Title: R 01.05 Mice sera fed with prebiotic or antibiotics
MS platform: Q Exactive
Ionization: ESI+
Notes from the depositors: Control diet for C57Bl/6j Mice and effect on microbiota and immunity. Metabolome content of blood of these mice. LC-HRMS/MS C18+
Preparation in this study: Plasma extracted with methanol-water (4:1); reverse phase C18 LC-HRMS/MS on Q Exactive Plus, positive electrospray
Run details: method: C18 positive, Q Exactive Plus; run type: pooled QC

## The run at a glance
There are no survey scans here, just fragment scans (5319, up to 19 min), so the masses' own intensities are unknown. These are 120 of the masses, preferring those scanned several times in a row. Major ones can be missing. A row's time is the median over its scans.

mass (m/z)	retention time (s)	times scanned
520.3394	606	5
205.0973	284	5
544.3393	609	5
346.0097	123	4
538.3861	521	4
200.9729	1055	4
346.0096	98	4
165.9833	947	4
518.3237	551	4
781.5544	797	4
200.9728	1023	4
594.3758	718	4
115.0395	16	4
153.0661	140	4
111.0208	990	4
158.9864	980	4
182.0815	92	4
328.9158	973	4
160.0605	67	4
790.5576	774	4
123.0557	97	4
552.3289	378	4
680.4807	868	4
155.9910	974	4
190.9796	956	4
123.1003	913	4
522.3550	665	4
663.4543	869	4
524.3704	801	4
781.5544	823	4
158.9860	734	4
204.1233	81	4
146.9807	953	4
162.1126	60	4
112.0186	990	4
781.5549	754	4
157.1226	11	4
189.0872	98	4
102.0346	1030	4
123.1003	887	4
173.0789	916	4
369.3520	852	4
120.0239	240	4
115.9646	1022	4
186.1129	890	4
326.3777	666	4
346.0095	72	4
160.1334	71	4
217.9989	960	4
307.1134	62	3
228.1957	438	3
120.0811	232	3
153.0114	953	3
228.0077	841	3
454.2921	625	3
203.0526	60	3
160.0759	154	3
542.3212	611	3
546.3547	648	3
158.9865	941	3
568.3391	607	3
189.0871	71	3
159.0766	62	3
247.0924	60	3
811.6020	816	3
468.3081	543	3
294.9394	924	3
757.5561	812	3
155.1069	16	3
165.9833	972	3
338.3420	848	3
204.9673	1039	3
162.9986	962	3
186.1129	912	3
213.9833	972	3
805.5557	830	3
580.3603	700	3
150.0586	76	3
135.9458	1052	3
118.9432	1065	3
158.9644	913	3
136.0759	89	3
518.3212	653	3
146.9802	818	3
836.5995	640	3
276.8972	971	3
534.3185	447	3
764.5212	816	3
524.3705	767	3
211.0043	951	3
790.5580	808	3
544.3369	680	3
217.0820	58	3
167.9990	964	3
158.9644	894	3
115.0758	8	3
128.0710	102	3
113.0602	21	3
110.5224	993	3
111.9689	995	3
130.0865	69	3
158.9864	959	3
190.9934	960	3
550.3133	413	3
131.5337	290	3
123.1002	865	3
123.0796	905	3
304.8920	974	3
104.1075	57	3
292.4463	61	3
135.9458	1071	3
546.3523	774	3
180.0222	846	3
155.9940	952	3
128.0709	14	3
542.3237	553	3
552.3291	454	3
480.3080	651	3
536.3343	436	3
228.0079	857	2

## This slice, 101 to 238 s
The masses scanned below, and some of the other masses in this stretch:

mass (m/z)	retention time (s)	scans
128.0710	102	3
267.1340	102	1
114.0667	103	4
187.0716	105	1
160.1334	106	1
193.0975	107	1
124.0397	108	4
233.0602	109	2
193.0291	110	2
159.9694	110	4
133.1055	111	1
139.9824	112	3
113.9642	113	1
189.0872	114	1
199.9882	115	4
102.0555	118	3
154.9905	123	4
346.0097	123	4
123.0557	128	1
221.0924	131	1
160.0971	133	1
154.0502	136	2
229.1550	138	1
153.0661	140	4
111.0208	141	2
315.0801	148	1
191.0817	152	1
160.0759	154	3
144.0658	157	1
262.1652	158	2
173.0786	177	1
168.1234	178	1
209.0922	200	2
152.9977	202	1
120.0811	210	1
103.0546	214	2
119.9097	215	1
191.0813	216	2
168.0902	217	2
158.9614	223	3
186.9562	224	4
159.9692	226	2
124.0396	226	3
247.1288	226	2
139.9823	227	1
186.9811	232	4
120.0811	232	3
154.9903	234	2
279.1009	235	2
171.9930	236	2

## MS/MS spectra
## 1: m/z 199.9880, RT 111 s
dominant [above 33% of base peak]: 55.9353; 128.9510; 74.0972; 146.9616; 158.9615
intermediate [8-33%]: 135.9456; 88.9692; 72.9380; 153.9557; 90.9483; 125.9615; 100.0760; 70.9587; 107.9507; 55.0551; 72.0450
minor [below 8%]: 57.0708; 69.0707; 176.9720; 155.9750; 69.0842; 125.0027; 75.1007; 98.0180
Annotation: Likely inorganic or metal-containing ion.

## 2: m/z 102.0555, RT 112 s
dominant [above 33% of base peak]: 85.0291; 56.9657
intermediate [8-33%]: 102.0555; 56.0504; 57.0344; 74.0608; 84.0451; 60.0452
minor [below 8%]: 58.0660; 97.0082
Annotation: C4H8NO2+; most likely C4H7NO2 as [M+H]+. No structure assigned.
Chance of each structure for C4H7NO2 [M+H]+:
- Acetoacetamide, CC(=O)CC(N)=O: 27%
- other: 73%
Fragment ions:
- m/z 102.0555 C4H8NO2+ (precursor)
- m/z 85.0291 C4H5O2+ loss of NH3
- m/z 84.0451 C4H6NO+ loss of H2O
- m/z 74.0608 C3H8NO+ loss of CO
- m/z 60.0452 C2H6NO+ loss of C2H2O
- m/z 58.0660 C3H8N+ loss of CO2
- m/z 57.0344 C3H5O+ loss of CH3NO
- m/z 56.0504 C3H6N+ loss of CH2O2

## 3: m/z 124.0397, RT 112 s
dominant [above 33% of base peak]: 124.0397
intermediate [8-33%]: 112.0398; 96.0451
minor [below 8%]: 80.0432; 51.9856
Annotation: C6H6NO2+; most likely C6H5NO2 as [M+H]+. No structure assigned. This scan alone may not settle the call.
Chance of each structure for C6H5NO2 [M+H]+:
- Picolinic acid, O=C(O)c1ccccn1: 26%
- 5-hydroxypyridine-2-carbaldehyde, O=Cc1ccc(O)cn1: 3%
- other: 71%
Fragment ions:
- m/z 124.0397 C6H6NO2+ (precursor)
- m/z 96.0451 C5H6NO+ loss of CO

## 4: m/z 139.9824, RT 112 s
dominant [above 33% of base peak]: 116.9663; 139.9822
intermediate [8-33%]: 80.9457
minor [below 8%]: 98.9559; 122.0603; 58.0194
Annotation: Likely inorganic or metal-containing ion.

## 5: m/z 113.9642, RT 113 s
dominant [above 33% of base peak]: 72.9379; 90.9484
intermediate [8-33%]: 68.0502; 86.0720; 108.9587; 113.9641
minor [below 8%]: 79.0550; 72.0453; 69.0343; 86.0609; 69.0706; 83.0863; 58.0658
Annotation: Reads as iron adduct ion (FeC2H4NO+).

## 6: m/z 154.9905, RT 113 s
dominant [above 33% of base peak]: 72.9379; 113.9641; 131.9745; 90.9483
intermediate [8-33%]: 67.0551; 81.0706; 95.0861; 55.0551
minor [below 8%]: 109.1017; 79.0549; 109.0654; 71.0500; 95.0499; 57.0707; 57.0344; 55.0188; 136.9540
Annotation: Reads as iron adduct ion (FeC4H7N2O+).

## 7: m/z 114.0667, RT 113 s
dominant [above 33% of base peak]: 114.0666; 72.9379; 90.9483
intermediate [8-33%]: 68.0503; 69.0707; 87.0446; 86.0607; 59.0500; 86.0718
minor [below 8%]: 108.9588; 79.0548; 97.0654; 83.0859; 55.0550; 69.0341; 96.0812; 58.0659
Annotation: Tentative composition C4H8N3O+.

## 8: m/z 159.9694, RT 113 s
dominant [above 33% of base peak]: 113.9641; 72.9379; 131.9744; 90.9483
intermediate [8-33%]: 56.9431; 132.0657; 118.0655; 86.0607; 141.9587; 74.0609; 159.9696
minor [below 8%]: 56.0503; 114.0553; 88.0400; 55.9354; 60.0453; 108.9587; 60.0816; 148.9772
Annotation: Likely inorganic or metal-containing ion.

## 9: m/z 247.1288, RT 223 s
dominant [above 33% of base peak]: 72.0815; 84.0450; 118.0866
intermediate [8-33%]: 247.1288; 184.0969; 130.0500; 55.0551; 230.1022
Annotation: Likely gamma-glutamylvaline, CC(C)C(NC(=O)CCC(N)C(=O)O)C(=O)O (C10H18N2O5, [M+H]+). Class: Carboxylic acids and derivatives.
Chance of each structure for C10H18N2O5 [M+H]+:
- gamma-glutamylvaline, CC(C)C(NC(=O)CCC(N)C(=O)O)C(=O)O: 71%
- 2-amino-5-[[(1S)-1-carboxybutyl]amino]-5-oxopentanoic acid, CCCC(NC(=O)CCC(N)C(=O)O)C(=O)O: 4%
- other: 25%
Fragment ions:
- m/z 247.1288 C10H19N2O5+ (precursor)
- m/z 230.1022 C10H16NO5+ loss of NH3
- m/z 184.0969 C9H14NO3+ loss of CH5NO2
- m/z 130.0500 C5H8NO3+ from *C(=O)CCC(N)C(=O)O
- m/z 118.0866 C5H12NO2+ from *NC(C(=O)O)C(C)C
- m/z 84.0450 C4H6NO+
- m/z 72.0815 C4H10N+ valine immonium
- m/z 55.0551 C4H7+

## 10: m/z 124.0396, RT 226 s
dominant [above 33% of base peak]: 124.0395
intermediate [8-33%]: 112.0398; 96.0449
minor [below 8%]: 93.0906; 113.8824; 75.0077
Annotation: C6H6NO2+; most likely C6H5NO2 as [M+H]+. No structure assigned. This scan alone may not settle the call.
Fragment ions:
- m/z 124.0395 C6H6NO2+ (precursor)
- m/z 96.0449 C5H6NO+ loss of CO

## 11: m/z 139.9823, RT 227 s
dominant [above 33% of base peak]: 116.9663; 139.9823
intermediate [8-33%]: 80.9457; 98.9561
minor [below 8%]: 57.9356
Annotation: Likely inorganic or metal-containing ion.

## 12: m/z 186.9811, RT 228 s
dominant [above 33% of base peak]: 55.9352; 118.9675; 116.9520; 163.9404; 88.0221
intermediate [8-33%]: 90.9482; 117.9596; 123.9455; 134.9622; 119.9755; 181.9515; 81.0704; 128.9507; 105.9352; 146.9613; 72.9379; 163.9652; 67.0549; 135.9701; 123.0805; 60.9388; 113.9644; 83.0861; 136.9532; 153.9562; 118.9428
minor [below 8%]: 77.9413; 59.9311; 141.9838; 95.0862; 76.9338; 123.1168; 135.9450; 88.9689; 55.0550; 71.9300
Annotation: Likely inorganic or metal-containing ion.

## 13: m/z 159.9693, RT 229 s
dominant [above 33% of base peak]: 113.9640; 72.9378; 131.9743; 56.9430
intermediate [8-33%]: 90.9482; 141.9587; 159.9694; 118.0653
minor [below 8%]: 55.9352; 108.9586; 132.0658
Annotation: Likely inorganic or metal-containing ion.

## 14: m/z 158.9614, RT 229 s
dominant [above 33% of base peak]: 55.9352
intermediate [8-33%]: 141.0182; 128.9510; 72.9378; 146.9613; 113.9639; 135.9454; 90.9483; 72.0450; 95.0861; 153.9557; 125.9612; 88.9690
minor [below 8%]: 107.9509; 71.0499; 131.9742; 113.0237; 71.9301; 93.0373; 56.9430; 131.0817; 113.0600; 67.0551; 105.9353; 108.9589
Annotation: Likely salt cluster ion.

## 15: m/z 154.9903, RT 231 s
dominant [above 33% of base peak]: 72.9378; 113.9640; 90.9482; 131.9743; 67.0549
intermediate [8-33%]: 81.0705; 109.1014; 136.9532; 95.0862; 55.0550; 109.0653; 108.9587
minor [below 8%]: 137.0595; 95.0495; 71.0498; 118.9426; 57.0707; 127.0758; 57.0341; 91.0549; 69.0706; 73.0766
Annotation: Reads as iron adduct ion (FeC4H7N2O+).

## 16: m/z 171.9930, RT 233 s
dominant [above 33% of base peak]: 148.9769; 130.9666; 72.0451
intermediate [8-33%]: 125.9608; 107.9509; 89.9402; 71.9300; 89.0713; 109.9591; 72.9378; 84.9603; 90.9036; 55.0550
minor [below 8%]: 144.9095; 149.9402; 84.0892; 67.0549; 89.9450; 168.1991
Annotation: Reads as iron adduct ion (FeC4H8N2O2+).

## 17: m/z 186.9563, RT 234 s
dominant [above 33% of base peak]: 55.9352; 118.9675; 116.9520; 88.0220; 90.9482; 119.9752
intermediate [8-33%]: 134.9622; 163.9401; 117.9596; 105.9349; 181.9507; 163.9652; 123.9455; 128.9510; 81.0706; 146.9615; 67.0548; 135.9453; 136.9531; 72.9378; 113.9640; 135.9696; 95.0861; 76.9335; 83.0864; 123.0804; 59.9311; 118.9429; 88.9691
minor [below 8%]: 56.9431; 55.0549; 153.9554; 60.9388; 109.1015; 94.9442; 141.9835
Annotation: Likely inorganic or metal-containing ion.

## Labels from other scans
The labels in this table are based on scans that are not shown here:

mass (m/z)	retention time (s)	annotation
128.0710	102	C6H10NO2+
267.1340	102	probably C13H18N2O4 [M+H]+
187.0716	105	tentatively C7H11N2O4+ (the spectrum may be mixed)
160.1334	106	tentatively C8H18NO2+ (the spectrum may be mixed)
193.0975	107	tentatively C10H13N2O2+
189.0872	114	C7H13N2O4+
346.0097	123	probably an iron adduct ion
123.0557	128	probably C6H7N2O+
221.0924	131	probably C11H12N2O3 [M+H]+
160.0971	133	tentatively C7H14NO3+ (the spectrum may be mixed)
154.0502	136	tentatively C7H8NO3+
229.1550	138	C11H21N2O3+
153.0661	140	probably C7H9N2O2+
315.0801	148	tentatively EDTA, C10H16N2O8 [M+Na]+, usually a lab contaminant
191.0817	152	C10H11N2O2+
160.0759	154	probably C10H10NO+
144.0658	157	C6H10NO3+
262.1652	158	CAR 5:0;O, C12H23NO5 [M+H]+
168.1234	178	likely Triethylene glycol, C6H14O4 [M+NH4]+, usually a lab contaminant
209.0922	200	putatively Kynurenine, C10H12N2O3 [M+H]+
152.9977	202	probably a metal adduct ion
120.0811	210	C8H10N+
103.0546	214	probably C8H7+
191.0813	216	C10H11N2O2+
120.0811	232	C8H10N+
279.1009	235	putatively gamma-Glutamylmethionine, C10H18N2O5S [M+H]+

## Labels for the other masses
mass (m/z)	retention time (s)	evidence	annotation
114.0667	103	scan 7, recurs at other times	tentatively C4H8N3O+ (perhaps background, or a peak's tail)
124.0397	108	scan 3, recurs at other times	probably C6H5NO2 [M+H]+ (perhaps background, or a peak's tail)
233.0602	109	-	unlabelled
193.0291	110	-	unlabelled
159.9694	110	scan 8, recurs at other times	probably an inorganic or metal-containing ion (perhaps background, or a peak's tail)
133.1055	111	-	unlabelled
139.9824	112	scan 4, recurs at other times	probably an inorganic or metal-containing ion (perhaps background, or a peak's tail)
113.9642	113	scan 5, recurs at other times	probably an iron adduct ion (perhaps background, or a peak's tail)
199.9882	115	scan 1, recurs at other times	probably an inorganic or metal-containing ion (perhaps background, or a peak's tail)
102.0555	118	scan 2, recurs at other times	probably C4H7NO2 [M+H]+ (perhaps background, or a peak's tail)
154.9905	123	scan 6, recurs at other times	probably an iron adduct ion (perhaps background, or a peak's tail)
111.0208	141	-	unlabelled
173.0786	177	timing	probably [M+Na]+ of the molecule that gives 168.1234 (likely Triethylene glycol), usually a lab contaminant
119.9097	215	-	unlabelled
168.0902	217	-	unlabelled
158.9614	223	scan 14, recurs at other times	probably a salt cluster ion (perhaps background, or a peak's tail)
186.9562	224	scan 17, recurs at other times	probably an inorganic or metal-containing ion (perhaps background, or a peak's tail)
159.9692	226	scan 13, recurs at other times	probably an inorganic or metal-containing ion (perhaps background, or a peak's tail)
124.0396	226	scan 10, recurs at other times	probably C6H5NO2 [M+H]+ (perhaps background, or a peak's tail)
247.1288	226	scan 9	likely gamma-glutamylvaline, C10H18N2O5 [M+H]+
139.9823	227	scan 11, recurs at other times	probably an inorganic or metal-containing ion (perhaps background, or a peak's tail)
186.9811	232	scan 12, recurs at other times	probably an inorganic or metal-containing ion (perhaps background, or a peak's tail)
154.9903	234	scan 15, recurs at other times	probably an iron adduct ion (perhaps background, or a peak's tail)
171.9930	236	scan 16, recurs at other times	probably an iron adduct ion (perhaps background, or a peak's tail)

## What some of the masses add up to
- At 178 s, 2 masses probably come from one molecule, likely Triethylene glycol (C6H14O4), usually a lab contaminant: 168.1234 [M+NH4]+ and 173.0786 [M+Na]+.